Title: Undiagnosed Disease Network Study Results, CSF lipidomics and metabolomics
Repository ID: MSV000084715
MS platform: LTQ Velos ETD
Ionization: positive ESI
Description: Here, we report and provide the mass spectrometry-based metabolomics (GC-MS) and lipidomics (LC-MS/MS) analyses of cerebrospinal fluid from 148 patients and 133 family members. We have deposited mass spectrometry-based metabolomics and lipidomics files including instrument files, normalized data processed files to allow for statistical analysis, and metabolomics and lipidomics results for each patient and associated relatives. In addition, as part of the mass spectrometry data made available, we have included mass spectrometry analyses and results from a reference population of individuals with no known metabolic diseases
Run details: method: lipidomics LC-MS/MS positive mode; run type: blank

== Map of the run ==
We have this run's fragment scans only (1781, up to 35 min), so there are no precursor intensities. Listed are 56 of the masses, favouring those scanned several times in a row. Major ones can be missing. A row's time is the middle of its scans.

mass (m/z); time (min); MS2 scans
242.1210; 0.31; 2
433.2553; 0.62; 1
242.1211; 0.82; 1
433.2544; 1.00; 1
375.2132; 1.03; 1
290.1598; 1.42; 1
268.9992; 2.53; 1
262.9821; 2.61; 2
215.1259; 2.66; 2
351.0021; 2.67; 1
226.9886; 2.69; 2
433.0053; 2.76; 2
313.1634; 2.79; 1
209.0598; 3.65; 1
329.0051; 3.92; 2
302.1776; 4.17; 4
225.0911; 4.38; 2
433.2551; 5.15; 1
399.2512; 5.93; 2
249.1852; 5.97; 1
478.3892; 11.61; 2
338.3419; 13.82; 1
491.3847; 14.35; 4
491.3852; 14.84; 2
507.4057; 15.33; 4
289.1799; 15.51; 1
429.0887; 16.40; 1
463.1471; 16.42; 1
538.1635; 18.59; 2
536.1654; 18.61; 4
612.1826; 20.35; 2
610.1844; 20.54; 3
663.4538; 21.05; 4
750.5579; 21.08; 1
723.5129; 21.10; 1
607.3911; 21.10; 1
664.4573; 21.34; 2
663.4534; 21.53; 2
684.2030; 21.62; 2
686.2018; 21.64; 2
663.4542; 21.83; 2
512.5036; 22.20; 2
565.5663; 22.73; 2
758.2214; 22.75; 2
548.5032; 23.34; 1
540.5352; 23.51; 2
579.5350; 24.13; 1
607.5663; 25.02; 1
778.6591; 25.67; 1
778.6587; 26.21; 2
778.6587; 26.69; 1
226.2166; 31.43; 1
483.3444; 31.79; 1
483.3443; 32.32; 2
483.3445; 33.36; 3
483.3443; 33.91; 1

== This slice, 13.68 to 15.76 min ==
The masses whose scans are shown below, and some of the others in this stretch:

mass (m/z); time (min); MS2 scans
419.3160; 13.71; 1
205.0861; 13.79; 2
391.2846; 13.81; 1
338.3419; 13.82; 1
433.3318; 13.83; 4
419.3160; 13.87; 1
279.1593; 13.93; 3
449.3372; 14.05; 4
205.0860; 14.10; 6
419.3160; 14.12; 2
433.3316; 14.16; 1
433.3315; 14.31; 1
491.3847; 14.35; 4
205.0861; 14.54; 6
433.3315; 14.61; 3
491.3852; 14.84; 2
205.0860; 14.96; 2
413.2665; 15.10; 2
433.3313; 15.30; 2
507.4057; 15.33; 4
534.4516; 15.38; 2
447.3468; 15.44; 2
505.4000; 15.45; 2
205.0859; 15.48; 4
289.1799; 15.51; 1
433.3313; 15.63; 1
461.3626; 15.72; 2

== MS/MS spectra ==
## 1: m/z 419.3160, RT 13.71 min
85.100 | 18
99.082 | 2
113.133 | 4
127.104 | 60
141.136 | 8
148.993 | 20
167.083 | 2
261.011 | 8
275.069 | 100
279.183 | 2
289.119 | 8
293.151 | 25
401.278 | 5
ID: Best ion formula, uncertain: C26H43O4+. This scan alone may not settle the call. Some main peaks are unassigned, so the spectrum may be mixed.

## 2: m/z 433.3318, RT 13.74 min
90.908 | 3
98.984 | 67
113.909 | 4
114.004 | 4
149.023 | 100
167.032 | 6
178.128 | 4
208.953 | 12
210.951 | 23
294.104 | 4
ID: Best ion formula, uncertain: C27H45O4+.

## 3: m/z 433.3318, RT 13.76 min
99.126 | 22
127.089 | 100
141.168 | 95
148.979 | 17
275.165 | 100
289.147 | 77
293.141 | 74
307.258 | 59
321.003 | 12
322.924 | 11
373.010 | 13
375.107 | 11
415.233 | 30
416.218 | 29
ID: Best ion formula, uncertain: C27H45O4+. This scan alone may not settle the call. Some main peaks are unassigned, so the spectrum may be mixed.

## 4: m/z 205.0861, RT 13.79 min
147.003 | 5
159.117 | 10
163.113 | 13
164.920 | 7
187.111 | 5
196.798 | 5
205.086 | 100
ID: Best ion formula, uncertain: C12H13O3+. This scan alone may not settle the call.

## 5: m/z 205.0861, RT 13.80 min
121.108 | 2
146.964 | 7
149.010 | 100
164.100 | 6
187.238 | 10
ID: Ion formula C12H13O3+; adduct and structure open. This scan alone may not settle the call. Some main peaks are unassigned, so the spectrum may be mixed.

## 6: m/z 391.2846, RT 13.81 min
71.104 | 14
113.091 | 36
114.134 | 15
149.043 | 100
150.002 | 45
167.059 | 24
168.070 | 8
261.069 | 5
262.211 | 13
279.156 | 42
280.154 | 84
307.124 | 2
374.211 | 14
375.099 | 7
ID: Best ion formula, uncertain: C24H39O4+. This scan alone may not settle the call. Some main peaks are unassigned, so the spectrum may be mixed.

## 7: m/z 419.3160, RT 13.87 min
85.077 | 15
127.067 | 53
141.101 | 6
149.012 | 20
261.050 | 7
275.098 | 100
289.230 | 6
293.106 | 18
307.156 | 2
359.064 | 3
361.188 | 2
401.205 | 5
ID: Best ion formula, uncertain: C26H43O4+. This scan alone may not settle the call. Some main peaks are unassigned, so the spectrum may be mixed.

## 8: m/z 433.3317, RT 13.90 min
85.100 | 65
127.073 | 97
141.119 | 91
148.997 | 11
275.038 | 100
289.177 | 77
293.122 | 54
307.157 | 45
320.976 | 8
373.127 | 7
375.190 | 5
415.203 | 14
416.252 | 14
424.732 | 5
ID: Best ion formula, uncertain: C27H45O4+. This scan alone may not settle the call. Some main peaks are unassigned, so the spectrum may be mixed.

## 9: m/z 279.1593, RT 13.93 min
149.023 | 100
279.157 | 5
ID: C16H23O4+; most likely C16H22O4 as [M+H]+. No structure assigned. Confidence 0.78. Class: Benzene and substituted derivatives.
Structure candidates for C16H22O4 [M+H]+, most likely first: 26% Dibutyl phthalate, CCCCOC(=O)c1ccccc1C(=O)OCCCC | 5% Diisobutyl phthalate, CC(C)COC(=O)c1ccccc1C(=O)OCC(C)C | 4% Octyl hydrogen phthalate, CCCCCCCCOC(=O)c1ccccc1C(=O)O | 65% not listed
Peak formulas, by exact mass: m/z 279.157 C16H23O4+ (precursor) | m/z 149.023 C8H5O3+

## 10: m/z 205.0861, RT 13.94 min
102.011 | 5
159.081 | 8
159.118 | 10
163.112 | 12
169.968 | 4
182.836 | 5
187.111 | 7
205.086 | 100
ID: Ion formula C12H13O3+; adduct and structure open. This scan alone may not settle the call.

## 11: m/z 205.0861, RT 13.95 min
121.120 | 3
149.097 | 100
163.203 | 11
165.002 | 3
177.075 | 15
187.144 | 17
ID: Best ion formula, uncertain: C12H13O3+. Confidence 0.55.
Structure candidates for C12H12O3 [M+H]+, most likely first: 37% 4-ethyl-7-methoxycoumarin, CCc1cc(=O)oc2cc(OC)ccc12 | 63% not listed
Peak formulas, by exact mass: m/z 149.097 C10H13O+

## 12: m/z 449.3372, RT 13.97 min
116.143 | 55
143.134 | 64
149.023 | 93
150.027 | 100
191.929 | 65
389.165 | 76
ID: Best ion formula, uncertain: C26H45N2O4+. This scan alone may not settle the call.

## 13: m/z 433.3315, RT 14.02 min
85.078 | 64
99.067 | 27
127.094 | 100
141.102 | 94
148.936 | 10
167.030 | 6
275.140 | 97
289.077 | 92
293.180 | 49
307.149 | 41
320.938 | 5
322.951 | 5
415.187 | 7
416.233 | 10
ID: Best ion formula, uncertain: C27H45O4+. This scan alone may not settle the call. Some main peaks are unassigned, so the spectrum may be mixed.

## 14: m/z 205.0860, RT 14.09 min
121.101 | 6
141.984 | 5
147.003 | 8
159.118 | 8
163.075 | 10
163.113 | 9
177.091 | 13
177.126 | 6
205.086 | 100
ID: Ion formula C12H13O3+; adduct and structure open. This scan alone may not settle the call.

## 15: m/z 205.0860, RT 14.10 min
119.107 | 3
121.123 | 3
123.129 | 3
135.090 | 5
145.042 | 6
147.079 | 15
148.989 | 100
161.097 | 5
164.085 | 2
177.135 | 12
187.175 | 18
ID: Ion formula C12H13O3+; adduct and structure open. This scan alone may not settle the call. Some main peaks are unassigned, so the spectrum may be mixed.

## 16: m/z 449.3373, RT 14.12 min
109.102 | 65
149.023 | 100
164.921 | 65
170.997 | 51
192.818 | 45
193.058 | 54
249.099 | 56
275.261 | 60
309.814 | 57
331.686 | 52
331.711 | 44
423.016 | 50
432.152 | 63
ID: Best ion formula, uncertain: C26H45N2O4+. This scan alone may not settle the call.

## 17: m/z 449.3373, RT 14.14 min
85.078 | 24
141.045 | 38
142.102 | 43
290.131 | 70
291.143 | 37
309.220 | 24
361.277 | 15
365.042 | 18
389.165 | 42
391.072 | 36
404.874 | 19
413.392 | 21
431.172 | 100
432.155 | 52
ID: Best ion formula, uncertain: C26H45N2O4+. This scan alone may not settle the call. Some main peaks are unassigned, so the spectrum may be mixed.

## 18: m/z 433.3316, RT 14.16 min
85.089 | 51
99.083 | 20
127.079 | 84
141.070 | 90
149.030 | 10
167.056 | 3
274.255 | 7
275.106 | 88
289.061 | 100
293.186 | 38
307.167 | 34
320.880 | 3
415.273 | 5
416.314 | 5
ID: Best ion formula, uncertain: C27H45O4+. This scan alone may not settle the call. Some main peaks are unassigned, so the spectrum may be mixed.

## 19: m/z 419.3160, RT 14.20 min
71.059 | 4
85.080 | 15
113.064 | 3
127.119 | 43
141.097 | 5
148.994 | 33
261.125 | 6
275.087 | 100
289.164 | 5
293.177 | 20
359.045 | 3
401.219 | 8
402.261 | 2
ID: Best ion formula, uncertain: C26H43O4+. This scan alone may not settle the call. Some main peaks are unassigned, so the spectrum may be mixed.

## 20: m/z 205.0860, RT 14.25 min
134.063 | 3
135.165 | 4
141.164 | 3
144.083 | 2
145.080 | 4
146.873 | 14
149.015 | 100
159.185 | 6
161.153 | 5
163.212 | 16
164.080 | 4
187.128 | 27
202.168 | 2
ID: Best ion formula, uncertain: C12H13O3+. This scan alone may not settle the call. Some main peaks are unassigned, so the spectrum may be mixed.

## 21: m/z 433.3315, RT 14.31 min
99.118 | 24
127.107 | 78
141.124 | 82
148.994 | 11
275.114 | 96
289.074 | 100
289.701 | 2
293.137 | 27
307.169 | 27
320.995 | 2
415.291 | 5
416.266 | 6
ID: Best ion formula, uncertain: C27H45O4+. This scan alone may not settle the call. Some main peaks are unassigned, so the spectrum may be mixed.

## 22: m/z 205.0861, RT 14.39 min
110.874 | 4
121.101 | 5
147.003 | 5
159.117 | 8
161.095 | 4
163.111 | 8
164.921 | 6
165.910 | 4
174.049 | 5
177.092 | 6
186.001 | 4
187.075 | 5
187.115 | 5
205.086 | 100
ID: Best ion formula, uncertain: C12H13O3+. This scan alone may not settle the call.

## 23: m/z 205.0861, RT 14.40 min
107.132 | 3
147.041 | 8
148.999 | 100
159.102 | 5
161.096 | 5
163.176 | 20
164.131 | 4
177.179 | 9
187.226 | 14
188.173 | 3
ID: Ion formula C12H13O3+; adduct and structure open. This scan alone may not settle the call. Some main peaks are unassigned, so the spectrum may be mixed.

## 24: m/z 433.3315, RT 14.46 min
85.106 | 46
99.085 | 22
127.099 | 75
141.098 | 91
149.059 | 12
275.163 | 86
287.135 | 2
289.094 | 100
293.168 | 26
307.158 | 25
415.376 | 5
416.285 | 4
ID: Best ion formula, uncertain: C27H45O4+. This scan alone may not settle the call. Some main peaks are unassigned, so the spectrum may be mixed.

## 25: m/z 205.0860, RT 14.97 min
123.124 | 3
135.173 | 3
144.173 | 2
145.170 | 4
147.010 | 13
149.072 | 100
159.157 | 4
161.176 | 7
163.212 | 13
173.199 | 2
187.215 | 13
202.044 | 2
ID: Best ion formula, uncertain: C12H13O3+. This scan alone may not settle the call. Some main peaks are unassigned, so the spectrum may be mixed.

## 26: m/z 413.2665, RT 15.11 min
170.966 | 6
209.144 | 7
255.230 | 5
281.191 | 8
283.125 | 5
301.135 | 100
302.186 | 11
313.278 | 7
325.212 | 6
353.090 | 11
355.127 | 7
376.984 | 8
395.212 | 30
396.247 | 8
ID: Best ion formula, uncertain: C24H38NaO4+.

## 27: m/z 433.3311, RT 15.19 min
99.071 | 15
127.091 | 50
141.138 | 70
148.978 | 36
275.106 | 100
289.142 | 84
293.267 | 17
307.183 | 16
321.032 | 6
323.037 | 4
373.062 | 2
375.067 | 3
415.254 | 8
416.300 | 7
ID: Best ion formula, uncertain: C27H45O4+. This scan alone may not settle the call. Some main peaks are unassigned, so the spectrum may be mixed.

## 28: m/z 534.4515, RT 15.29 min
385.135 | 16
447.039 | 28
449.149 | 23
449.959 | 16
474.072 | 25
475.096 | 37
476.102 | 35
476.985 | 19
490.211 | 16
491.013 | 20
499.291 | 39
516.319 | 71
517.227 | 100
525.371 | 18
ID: Best ion formula, uncertain: C33H60NO4+. This scan alone may not settle the call. Some main peaks are unassigned, so the spectrum may be mixed.

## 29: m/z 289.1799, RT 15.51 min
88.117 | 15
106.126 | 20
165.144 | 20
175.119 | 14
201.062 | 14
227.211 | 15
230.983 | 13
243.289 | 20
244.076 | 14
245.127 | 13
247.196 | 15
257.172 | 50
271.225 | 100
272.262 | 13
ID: Ion formula C18H25O3+; adduct and structure open. This scan alone may not settle the call. Some main peaks are unassigned, so the spectrum may be mixed.

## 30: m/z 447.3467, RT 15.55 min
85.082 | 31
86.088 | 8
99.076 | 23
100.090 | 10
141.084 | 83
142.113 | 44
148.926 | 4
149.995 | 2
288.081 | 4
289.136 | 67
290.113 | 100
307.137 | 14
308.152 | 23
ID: Best ion formula, uncertain: C28H47O4+. This scan alone may not settle the call. Some main peaks are unassigned, so the spectrum may be mixed.

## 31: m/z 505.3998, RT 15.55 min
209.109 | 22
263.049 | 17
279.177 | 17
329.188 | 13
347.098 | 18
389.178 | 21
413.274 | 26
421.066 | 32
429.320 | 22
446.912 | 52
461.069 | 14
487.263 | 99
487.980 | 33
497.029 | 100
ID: Best ion formula, uncertain: C30H53N2O4+. This scan alone may not settle the call. Some main peaks are unassigned, so the spectrum may be mixed.

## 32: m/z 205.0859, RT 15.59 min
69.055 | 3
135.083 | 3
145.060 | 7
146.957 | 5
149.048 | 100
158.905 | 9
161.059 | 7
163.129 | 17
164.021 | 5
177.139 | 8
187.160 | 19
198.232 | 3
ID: Reads as siloxane background ion. This scan alone may not settle the call. Confidence 0.93.

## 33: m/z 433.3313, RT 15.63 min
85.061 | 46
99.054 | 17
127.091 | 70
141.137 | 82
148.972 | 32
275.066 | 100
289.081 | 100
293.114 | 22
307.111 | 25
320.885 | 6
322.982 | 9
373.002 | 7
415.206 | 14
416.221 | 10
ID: Best ion formula, uncertain: C27H45O4+. This scan alone may not settle the call. Some main peaks are unassigned, so the spectrum may be mixed.

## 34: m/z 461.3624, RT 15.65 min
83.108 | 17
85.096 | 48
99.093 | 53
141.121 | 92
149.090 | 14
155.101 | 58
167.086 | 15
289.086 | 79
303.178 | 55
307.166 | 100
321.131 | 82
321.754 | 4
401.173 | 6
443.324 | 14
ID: Best ion formula, uncertain: C29H49O4+. This scan alone may not settle the call. Some main peaks are unassigned, so the spectrum may be mixed.

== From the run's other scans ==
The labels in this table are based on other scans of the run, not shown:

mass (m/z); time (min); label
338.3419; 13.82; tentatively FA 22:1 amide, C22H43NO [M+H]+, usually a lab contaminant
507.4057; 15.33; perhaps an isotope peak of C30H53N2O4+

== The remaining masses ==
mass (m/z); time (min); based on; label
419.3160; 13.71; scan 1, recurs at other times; tentatively C26H43O4+ (the spectrum may be mixed) (perhaps background, or a peak's tail)
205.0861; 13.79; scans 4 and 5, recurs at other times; tentatively C12H13O3+ (perhaps background, or a peak's tail)
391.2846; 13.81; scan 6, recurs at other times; tentatively C24H39O4+ (the spectrum may be mixed) (perhaps background, or a peak's tail)
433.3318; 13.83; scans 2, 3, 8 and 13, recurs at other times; tentatively C27H45O4+ (perhaps background, or a peak's tail)
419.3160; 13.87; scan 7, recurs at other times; tentatively C26H43O4+ (the spectrum may be mixed) (perhaps background, or a peak's tail)
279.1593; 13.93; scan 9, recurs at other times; probably C16H22O4 [M+H]+ (perhaps background, or a peak's tail)
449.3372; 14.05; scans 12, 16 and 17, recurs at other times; tentatively C26H45N2O4+ (perhaps background, or a peak's tail)
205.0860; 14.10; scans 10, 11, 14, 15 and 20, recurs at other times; probably C12H13O3+ (perhaps background, or a peak's tail)
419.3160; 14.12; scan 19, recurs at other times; tentatively C26H43O4+ (the spectrum may be mixed) (perhaps background, or a peak's tail)
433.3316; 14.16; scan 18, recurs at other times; tentatively C27H45O4+ (the spectrum may be mixed) (perhaps background, or a peak's tail)
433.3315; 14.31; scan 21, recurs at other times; tentatively C27H45O4+ (the spectrum may be mixed) (perhaps background, or a peak's tail)
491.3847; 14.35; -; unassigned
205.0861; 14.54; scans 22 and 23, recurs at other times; tentatively C12H13O3+ (perhaps background, or a peak's tail)
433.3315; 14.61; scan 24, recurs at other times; tentatively C27H45O4+ (the spectrum may be mixed) (perhaps background, or a peak's tail)
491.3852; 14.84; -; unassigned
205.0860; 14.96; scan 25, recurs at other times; tentatively C12H13O3+ (the spectrum may be mixed) (perhaps background, or a peak's tail)
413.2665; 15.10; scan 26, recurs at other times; tentatively C24H38NaO4+ (perhaps background, or a peak's tail)
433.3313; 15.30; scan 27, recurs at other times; tentatively C27H45O4+ (the spectrum may be mixed) (perhaps background, or a peak's tail)
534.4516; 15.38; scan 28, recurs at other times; tentatively C33H60NO4+ (the spectrum may be mixed) (perhaps background, or a peak's tail)
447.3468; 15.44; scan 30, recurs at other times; tentatively C28H47O4+ (the spectrum may be mixed) (perhaps background, or a peak's tail)
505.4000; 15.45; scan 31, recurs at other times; tentatively C30H53N2O4+ (the spectrum may be mixed) (perhaps background, or a peak's tail)
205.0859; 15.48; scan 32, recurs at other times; probably a siloxane background ion (perhaps background, or a peak's tail)
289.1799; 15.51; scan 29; probably C18H25O3+ (the spectrum may be mixed)
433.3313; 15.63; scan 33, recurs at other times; tentatively C27H45O4+ (the spectrum may be mixed) (perhaps background, or a peak's tail)
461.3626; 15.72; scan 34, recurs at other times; tentatively C29H49O4+ (the spectrum may be mixed) (perhaps background, or a peak's tail)